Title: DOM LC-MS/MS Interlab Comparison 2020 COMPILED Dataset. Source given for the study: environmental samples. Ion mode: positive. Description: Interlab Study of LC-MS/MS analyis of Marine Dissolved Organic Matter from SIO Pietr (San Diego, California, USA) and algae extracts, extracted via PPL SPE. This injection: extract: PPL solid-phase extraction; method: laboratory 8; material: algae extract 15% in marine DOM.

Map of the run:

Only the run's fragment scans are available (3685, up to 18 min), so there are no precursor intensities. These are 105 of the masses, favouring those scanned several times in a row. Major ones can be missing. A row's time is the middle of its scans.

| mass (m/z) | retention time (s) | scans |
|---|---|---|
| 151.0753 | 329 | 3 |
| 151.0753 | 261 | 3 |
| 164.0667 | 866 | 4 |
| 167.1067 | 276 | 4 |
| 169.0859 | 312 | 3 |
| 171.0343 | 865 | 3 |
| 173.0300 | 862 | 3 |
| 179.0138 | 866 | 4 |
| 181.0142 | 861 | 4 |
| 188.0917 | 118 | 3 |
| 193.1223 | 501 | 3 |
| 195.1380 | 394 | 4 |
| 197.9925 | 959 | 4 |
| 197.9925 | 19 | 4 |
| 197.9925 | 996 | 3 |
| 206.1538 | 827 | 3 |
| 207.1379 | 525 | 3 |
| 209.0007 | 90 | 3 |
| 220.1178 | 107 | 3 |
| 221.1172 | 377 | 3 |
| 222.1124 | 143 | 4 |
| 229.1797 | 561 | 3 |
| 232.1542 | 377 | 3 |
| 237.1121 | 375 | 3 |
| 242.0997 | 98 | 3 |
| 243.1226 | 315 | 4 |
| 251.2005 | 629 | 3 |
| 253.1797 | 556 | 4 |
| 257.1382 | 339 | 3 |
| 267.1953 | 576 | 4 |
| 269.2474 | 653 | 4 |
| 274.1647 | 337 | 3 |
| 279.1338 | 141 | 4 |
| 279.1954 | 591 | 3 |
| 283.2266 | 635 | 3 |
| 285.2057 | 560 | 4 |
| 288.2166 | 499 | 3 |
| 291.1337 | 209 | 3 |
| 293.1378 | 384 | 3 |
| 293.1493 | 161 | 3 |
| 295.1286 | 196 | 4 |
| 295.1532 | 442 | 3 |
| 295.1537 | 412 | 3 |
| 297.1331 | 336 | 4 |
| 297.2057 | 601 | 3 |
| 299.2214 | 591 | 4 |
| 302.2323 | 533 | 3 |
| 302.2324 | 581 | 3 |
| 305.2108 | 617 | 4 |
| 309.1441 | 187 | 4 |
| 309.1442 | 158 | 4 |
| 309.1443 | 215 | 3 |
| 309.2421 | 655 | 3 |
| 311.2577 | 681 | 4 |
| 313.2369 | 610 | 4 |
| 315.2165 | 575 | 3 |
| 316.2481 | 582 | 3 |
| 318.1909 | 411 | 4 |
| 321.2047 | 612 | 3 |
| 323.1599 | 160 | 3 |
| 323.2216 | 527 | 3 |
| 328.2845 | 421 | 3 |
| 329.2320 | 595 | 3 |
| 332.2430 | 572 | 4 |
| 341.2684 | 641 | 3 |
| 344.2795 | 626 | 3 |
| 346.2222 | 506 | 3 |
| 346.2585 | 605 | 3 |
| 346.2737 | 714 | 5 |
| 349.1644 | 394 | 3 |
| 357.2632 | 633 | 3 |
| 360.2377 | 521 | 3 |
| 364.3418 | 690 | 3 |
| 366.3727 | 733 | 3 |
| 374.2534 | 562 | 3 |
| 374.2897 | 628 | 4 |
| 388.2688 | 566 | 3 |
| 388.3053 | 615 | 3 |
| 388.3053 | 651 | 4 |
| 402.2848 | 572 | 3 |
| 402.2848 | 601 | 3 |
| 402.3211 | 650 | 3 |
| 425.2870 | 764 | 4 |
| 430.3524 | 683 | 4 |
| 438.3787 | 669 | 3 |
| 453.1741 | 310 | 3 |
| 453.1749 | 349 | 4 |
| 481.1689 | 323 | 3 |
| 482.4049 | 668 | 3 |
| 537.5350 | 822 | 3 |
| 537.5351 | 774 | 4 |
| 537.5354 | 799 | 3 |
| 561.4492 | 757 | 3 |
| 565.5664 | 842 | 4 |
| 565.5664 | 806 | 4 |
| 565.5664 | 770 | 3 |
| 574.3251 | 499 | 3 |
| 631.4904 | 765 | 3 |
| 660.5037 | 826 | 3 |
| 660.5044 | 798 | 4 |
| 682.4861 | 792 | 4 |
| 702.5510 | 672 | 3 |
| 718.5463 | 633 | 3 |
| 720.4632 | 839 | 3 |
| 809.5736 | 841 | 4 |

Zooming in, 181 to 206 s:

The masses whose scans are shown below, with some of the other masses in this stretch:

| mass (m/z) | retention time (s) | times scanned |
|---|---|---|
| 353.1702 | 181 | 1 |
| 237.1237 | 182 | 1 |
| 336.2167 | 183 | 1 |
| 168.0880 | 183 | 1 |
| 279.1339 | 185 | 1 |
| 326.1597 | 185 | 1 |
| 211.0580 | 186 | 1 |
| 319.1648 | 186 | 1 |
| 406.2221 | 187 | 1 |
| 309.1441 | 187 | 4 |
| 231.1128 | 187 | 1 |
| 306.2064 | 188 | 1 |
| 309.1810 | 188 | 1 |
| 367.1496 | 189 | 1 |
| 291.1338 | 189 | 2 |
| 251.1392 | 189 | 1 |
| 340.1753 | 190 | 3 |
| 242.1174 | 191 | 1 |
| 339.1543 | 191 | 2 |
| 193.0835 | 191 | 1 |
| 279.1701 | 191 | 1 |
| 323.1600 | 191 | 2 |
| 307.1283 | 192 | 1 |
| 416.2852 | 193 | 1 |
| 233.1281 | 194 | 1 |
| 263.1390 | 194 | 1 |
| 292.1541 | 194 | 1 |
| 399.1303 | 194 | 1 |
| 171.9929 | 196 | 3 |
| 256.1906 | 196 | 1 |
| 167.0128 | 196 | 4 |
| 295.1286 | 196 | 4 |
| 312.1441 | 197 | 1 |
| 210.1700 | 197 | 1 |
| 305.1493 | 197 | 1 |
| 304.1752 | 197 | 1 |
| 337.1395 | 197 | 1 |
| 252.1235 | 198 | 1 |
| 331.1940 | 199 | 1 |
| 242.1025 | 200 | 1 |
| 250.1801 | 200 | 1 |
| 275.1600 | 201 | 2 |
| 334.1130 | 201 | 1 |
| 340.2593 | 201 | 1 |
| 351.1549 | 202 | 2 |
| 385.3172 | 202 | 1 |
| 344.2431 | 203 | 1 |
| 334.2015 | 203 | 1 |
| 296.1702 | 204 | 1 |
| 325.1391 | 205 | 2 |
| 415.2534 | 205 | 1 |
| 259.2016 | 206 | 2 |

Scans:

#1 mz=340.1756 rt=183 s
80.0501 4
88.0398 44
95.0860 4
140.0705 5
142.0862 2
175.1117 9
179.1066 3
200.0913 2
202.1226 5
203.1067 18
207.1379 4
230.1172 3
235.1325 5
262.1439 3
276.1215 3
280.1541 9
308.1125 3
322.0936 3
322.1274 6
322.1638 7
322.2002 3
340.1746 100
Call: C17H26NO6+; most likely C17H25NO6 as [M+H]+. No structure assigned. Estimated probability 0.86.
Assigned peaks:
m/z 80.0501 C5H6N+
m/z 88.0398 C3H6NO2+
m/z 95.0860 C7H11+
m/z 140.0705 C7H10NO2+
m/z 142.0862 C7H12NO2+
m/z 175.1117 C12H15O+
m/z 179.1066 C11H15O2+
m/z 200.0913 C9H14NO4+
m/z 202.1226 C13H16NO+
m/z 203.1067 C13H15O2+
m/z 207.1379 C13H19O2+
m/z 230.1172 C14H16NO2+
m/z 235.1325 C14H19O3+
m/z 262.1439 C15H20NO3+
m/z 280.1541 C15H22NO4+
m/z 340.1746 C17H26NO6+ (precursor)

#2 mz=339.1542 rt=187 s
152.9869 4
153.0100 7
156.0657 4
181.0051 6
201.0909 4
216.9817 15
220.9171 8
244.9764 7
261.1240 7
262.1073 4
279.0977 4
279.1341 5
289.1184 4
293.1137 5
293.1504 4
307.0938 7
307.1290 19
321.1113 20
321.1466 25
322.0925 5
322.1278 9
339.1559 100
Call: Ion formula probably C16H23N2O6+. This scan alone may not settle the call.

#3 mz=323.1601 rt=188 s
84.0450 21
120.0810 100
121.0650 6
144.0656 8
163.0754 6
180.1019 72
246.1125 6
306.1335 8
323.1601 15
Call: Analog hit: 3-amino-4-((1-methoxy-1-oxo-3-phenylpropan-2-yl)amino)-2-oxobutanoic acid pentanoyl chloride | CCCCC(=O)NC(CNC(Cc1ccccc1)C(=O)OC)C(=O)C(=O)O | [M+H]+ | delta -56.0262 | -C3H4O. Ion C16H23N2O5+, neutral C16H22N2O5. Treat the relationship as a lead only.
Assigned peaks:
m/z 120.0810 C8H10N+
m/z 121.0650 C8H9O+
m/z 144.0656 C6H10NO3+
m/z 163.0754 C10H11O2+
m/z 180.1019 C10H14NO2+
m/z 323.1601 C16H23N2O5+ (precursor)

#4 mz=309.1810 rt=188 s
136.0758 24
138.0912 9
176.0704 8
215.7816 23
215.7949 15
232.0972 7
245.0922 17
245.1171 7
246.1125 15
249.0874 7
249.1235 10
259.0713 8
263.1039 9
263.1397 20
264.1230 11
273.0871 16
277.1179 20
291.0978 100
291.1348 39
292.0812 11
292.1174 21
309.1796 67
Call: C16H25N2O4+; most likely C16H24N2O4 as [M+H]+. No structure assigned.

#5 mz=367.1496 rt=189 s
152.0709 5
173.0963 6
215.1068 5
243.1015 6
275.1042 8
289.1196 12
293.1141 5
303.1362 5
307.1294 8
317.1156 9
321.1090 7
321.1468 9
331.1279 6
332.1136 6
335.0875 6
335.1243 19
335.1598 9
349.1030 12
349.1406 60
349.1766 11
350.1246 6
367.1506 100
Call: C17H23N2O7+; most likely C17H22N2O7 as [M+H]+. No structure assigned. This scan alone may not settle the call. Estimated probability 0.75.
Assigned peaks:
m/z 152.0709 C8H10NO2+
m/z 173.0963 C12H13O+
m/z 215.1068 C14H15O2+
m/z 243.1015 C15H15O3+
m/z 275.1042 C14H15N2O4+
m/z 289.1196 C15H17N2O4+
m/z 293.1141 C14H17N2O5+
m/z 307.1294 C15H19N2O5+
m/z 321.1090 C15H17N2O6+
m/z 332.1136 C17H18NO6+
m/z 335.1243 C16H19N2O6+
m/z 349.1406 C17H21N2O6+
m/z 350.1246 C17H20NO7+
m/z 367.1506 C17H23N2O7+ (precursor)

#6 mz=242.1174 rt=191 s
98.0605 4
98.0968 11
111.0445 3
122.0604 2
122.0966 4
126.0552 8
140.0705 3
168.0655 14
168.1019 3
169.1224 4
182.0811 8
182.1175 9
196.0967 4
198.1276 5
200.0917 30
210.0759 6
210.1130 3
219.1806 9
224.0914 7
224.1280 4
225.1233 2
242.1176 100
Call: Ion formula probably C15H16NO2+. This scan alone may not settle the call.

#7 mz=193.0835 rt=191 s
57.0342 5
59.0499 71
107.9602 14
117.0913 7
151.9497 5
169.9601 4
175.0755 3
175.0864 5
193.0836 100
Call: C9H14NaO3+; most likely C9H14O3 as [M+Na]+. No structure assigned. This scan alone may not settle the call. Estimated probability 0.72.
Assigned peaks:
m/z 57.0342 C3H5O+
m/z 59.0499 C3H7O+
m/z 117.0913 C6H13O2+
m/z 193.0836 C9H14NaO3+ (precursor)

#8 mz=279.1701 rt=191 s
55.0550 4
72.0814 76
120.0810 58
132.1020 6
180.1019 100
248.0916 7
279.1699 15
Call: Tentatively COC(=O)C(Cc1ccccc1)NC(=O)C(N)C(C)C or a related isomer (C15H22N2O3, [M+H]+). Estimated probability 0.51. Likely class: Carboxylic acids and derivatives.
Assigned peaks:
m/z 55.0550 C4H7+
m/z 72.0814 C4H10N+
m/z 120.0810 C8H10N+
m/z 132.1020 C6H14NO2+
m/z 180.1019 C10H14NO2+
m/z 279.1699 C15H23N2O3+ (precursor)
Possible structures for C15H22N2O3 [M+H]+ (probability):
COC(=O)C(Cc1ccccc1)NC(=O)C(N)C(C)C, p=35%
methyl 2-(2-aminopentanoylamino)-3-phenylpropanoate, CCCC(N)C(=O)NC(Cc1ccccc1)C(=O)OC, p=8%
other, p=57%

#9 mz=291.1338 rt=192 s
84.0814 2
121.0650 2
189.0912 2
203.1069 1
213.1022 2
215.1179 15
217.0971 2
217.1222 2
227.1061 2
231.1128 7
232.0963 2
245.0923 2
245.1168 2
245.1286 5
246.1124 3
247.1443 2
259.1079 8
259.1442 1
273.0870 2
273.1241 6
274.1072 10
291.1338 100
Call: The ion is C15H19N2O4+. May be an in-source fragment. Estimated probability 0.99.
Assigned peaks:
m/z 84.0814 C5H10N+
m/z 121.0650 C8H9O+
m/z 189.0912 C12H13O2+
m/z 203.1069 C13H15O2+
m/z 213.1022 C13H13N2O+
m/z 215.1179 C13H15N2O+
m/z 217.0971 C12H13N2O2+
m/z 231.1128 C13H15N2O2+
m/z 245.0923 C13H13N2O3+
m/z 245.1286 C14H17N2O2+
m/z 246.1124 C14H16NO3+
m/z 247.1443 C14H19N2O2+
m/z 259.1079 C14H15N2O3+
m/z 273.1241 C15H17N2O3+
m/z 274.1072 C15H16NO4+
m/z 291.1338 C15H19N2O4+ (precursor)

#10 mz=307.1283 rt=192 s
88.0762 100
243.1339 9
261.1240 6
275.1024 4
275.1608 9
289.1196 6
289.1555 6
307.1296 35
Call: The ion is C15H19N2O5+. This scan alone may not settle the call. Estimated probability 0.94.
Assigned peaks:
m/z 88.0762 C4H10NO+
m/z 261.1240 C14H17N2O3+
m/z 275.1024 C14H15N2O4+
m/z 289.1196 C15H17N2O4+
m/z 307.1296 C15H19N2O5+ (precursor)

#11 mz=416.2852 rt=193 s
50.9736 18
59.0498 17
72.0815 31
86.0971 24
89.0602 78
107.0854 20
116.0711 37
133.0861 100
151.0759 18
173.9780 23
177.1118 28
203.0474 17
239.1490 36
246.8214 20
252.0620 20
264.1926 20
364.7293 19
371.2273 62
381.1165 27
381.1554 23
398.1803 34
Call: Ion formula probably C18H42NO9+. Estimated probability 0.82. Likely class: Organooxygen compounds. This scan alone may not settle the call.
Assigned peaks:
m/z 59.0498 C3H7O+
m/z 89.0602 C4H9O2+
m/z 107.0854 C8H11+
m/z 133.0861 C6H13O3+
m/z 151.0759 C9H11O2+
m/z 177.1118 C8H17O4+
m/z 239.1490 C10H23O6+
m/z 371.2273 C16H35O9+

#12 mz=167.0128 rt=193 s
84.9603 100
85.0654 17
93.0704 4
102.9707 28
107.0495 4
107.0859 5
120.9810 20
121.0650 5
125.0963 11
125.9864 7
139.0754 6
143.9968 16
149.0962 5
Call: Likely inorganic or metal-containing ion. Estimated probability 0.80.

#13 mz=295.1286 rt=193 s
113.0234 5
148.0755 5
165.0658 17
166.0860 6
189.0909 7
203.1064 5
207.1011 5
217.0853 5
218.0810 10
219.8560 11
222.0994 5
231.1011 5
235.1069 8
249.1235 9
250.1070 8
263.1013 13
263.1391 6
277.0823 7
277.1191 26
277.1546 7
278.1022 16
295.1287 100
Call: The ion is C14H19N2O5+. Estimated probability 0.99.
Assigned peaks:
m/z 113.0234 C5H5O3+
m/z 148.0755 C9H10NO+
m/z 165.0658 C8H9N2O2+
m/z 166.0860 C9H12NO2+
m/z 189.0909 C12H13O2+
m/z 203.1064 C13H15O2+
m/z 207.1011 C12H15O3+
m/z 218.0810 C12H12NO3+
m/z 222.0994 C11H14N2O3+•
m/z 249.1235 C13H17N2O3+
m/z 250.1070 C13H16NO4+
m/z 277.1191 C14H17N2O4+
m/z 278.1022 C14H16NO5+
m/z 295.1287 C14H19N2O5+ (precursor)

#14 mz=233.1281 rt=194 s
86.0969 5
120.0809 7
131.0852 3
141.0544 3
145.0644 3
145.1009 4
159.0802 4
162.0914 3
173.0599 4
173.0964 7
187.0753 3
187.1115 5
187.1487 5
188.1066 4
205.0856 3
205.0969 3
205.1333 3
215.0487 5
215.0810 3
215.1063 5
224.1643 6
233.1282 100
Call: Ion formula probably C13H17N2O2+. Estimated probability 0.66.
Assigned peaks:
m/z 86.0969 C5H12N+
m/z 120.0809 C8H10N+
m/z 131.0852 C10H11+
m/z 145.0644 C10H9O+
m/z 145.1009 C11H13+
m/z 159.0802 C11H11O+
m/z 162.0914 C10H12NO+
m/z 173.0599 C11H9O2+
m/z 173.0964 C12H13O+
m/z 187.0753 C12H11O2+
m/z 188.1066 C12H14NO+
m/z 205.0969 C11H13N2O2+
m/z 205.1333 C12H17N2O+
m/z 233.1282 C13H17N2O2+ (precursor)

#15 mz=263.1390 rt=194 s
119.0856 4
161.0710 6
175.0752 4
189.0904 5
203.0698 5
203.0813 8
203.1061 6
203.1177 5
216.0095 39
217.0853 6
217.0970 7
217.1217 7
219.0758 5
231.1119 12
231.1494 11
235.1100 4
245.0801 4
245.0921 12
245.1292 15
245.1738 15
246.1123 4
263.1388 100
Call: Ion formula probably C14H19N2O3+. May be an in-source fragment.

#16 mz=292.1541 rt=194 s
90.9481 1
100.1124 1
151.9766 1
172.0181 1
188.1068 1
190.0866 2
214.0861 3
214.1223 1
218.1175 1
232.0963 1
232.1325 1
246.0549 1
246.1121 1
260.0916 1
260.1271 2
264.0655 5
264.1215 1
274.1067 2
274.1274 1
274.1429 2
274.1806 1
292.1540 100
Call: Ion formula probably C16H22NO4+.

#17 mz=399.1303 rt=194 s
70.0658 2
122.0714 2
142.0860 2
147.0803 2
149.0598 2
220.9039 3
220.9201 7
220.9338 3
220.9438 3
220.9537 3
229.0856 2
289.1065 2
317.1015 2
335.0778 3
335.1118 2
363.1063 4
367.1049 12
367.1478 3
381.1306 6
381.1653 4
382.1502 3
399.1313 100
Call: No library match. Formula: undetermined. Losses from the precursor: CH4O to 367.1049. Small ions: 147.0803 C10H11O+, 142.0860 C7H12NO2+, 122.0714 C6H8N3+.

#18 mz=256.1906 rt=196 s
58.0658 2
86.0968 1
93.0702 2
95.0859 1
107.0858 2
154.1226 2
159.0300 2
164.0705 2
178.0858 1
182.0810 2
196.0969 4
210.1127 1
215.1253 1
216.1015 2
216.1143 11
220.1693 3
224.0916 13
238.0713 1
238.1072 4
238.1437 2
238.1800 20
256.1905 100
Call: Ion formula probably C14H26NO3+.

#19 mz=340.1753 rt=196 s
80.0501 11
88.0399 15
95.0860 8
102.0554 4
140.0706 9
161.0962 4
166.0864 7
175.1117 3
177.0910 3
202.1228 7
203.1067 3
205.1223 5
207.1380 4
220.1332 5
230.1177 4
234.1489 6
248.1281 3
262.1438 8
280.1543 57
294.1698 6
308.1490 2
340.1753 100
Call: C17H26NO6+; most likely C17H25NO6 as [M+H]+. No structure assigned. Estimated probability 0.89. Likely class: Carboxylic acids and derivatives.
Assigned peaks:
m/z 80.0501 C5H6N+
m/z 88.0399 C3H6NO2+
m/z 95.0860 C7H11+
m/z 102.0554 C4H8NO2+
m/z 140.0706 C7H10NO2+
m/z 161.0962 C11H13O+
m/z 166.0864 C9H12NO2+
m/z 175.1117 C12H15O+
m/z 177.0910 C11H13O2+
m/z 202.1228 C13H16NO+
m/z 203.1067 C13H15O2+
m/z 205.1223 C13H17O2+
m/z 207.1380 C13H19O2+
m/z 220.1332 C13H18NO2+
m/z 230.1177 C14H16NO2+
m/z 234.1489 C14H20NO2+
m/z 248.1281 C14H18NO3+
m/z 262.1438 C15H20NO3+
m/z 280.1543 C15H22NO4+
m/z 294.1698 C16H24NO4+
m/z 308.1490 C16H22NO5+
m/z 340.1753 C17H26NO6+ (precursor)

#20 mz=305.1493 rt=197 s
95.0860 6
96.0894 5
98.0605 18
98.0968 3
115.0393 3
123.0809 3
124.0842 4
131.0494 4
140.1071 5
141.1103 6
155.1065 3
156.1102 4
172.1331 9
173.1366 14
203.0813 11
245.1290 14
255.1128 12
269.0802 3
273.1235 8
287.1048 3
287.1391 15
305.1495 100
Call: Ion formula probably C16H21N2O4+. Estimated probability 0.72.
Assigned peaks:
m/z 95.0860 C7H11+
m/z 98.0605 C5H8NO+
m/z 98.0968 C6H12N+
m/z 115.0393 C5H7O3+
m/z 123.0809 C8H11O+
m/z 131.0494 C9H7O+
m/z 140.1071 C8H14NO+
m/z 155.1065 C9H15O2+
m/z 203.0813 C11H11N2O2+
m/z 245.1290 C14H17N2O2+
m/z 255.1128 C15H15N2O2+
m/z 273.1235 C15H17N2O3+
m/z 287.1391 C16H19N2O3+
m/z 305.1495 C16H21N2O4+ (precursor)

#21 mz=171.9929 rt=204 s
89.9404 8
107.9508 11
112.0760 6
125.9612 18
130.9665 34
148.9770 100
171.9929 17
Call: Likely inorganic or metal-containing ion. Estimated probability 0.80.

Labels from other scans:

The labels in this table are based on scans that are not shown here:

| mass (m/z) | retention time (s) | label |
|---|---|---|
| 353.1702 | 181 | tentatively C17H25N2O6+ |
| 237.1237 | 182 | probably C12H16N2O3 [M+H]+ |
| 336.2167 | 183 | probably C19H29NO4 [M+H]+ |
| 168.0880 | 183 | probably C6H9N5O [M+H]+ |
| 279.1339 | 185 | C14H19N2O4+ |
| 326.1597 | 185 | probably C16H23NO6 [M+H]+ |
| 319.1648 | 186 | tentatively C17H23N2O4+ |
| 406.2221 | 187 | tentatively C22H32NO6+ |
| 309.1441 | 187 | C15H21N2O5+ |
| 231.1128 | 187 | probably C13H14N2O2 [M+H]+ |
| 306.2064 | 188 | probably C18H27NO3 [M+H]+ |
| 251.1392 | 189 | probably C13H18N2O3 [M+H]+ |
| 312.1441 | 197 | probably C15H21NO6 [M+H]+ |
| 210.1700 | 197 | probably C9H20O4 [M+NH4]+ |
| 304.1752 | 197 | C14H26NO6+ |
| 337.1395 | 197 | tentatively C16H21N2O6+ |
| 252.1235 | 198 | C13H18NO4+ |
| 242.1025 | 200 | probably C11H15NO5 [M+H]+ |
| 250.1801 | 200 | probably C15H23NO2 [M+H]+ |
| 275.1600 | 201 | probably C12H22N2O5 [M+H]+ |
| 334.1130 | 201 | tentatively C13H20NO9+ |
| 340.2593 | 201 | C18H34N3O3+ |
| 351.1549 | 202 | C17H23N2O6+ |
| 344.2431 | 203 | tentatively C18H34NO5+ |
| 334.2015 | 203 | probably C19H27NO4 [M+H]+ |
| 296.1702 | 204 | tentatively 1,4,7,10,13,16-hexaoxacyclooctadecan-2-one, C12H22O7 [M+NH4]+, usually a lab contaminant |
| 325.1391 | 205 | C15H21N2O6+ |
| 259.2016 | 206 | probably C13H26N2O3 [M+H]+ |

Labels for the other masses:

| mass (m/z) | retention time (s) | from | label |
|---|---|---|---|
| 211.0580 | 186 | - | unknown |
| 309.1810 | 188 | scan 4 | probably C16H24N2O4 [M+H]+ |
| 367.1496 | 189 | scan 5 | probably C17H22N2O7 [M+H]+ |
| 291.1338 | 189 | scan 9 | C15H19N2O4+ |
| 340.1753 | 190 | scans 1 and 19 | probably C17H25NO6 [M+H]+ |
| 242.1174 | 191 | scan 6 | tentatively C15H16NO2+ |
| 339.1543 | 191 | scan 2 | tentatively C16H23N2O6+ |
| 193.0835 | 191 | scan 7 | probably C9H14O3 [M+Na]+ |
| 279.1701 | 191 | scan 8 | tentatively COC(=O)C(Cc1ccccc1)NC(=O)C(N)C(C)C or an isomer, C15H22N2O3 [M+H]+ |
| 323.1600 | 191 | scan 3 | probably C16H22N2O5 [M+H]+ |
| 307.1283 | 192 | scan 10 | probably C15H19N2O5+ |
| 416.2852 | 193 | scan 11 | tentatively C18H42NO9+ |
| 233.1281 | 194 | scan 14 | tentatively C13H17N2O2+ |
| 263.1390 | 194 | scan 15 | tentatively C14H19N2O3+ |
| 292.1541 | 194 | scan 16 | tentatively C16H22NO4+ |
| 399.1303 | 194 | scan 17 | unknown |
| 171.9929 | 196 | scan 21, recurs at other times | probably an inorganic or metal-containing ion (perhaps background, or a peak's tail) |
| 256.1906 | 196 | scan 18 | tentatively C14H26NO3+ |
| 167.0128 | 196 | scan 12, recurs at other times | probably an inorganic or metal-containing ion (perhaps background, or a peak's tail) |
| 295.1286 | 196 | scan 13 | C14H19N2O5+ |
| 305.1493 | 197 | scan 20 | tentatively C16H21N2O4+ |
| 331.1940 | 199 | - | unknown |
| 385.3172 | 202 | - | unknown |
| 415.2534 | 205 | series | probably an ethoxylated polymer, one of a series with steps of C2H4O |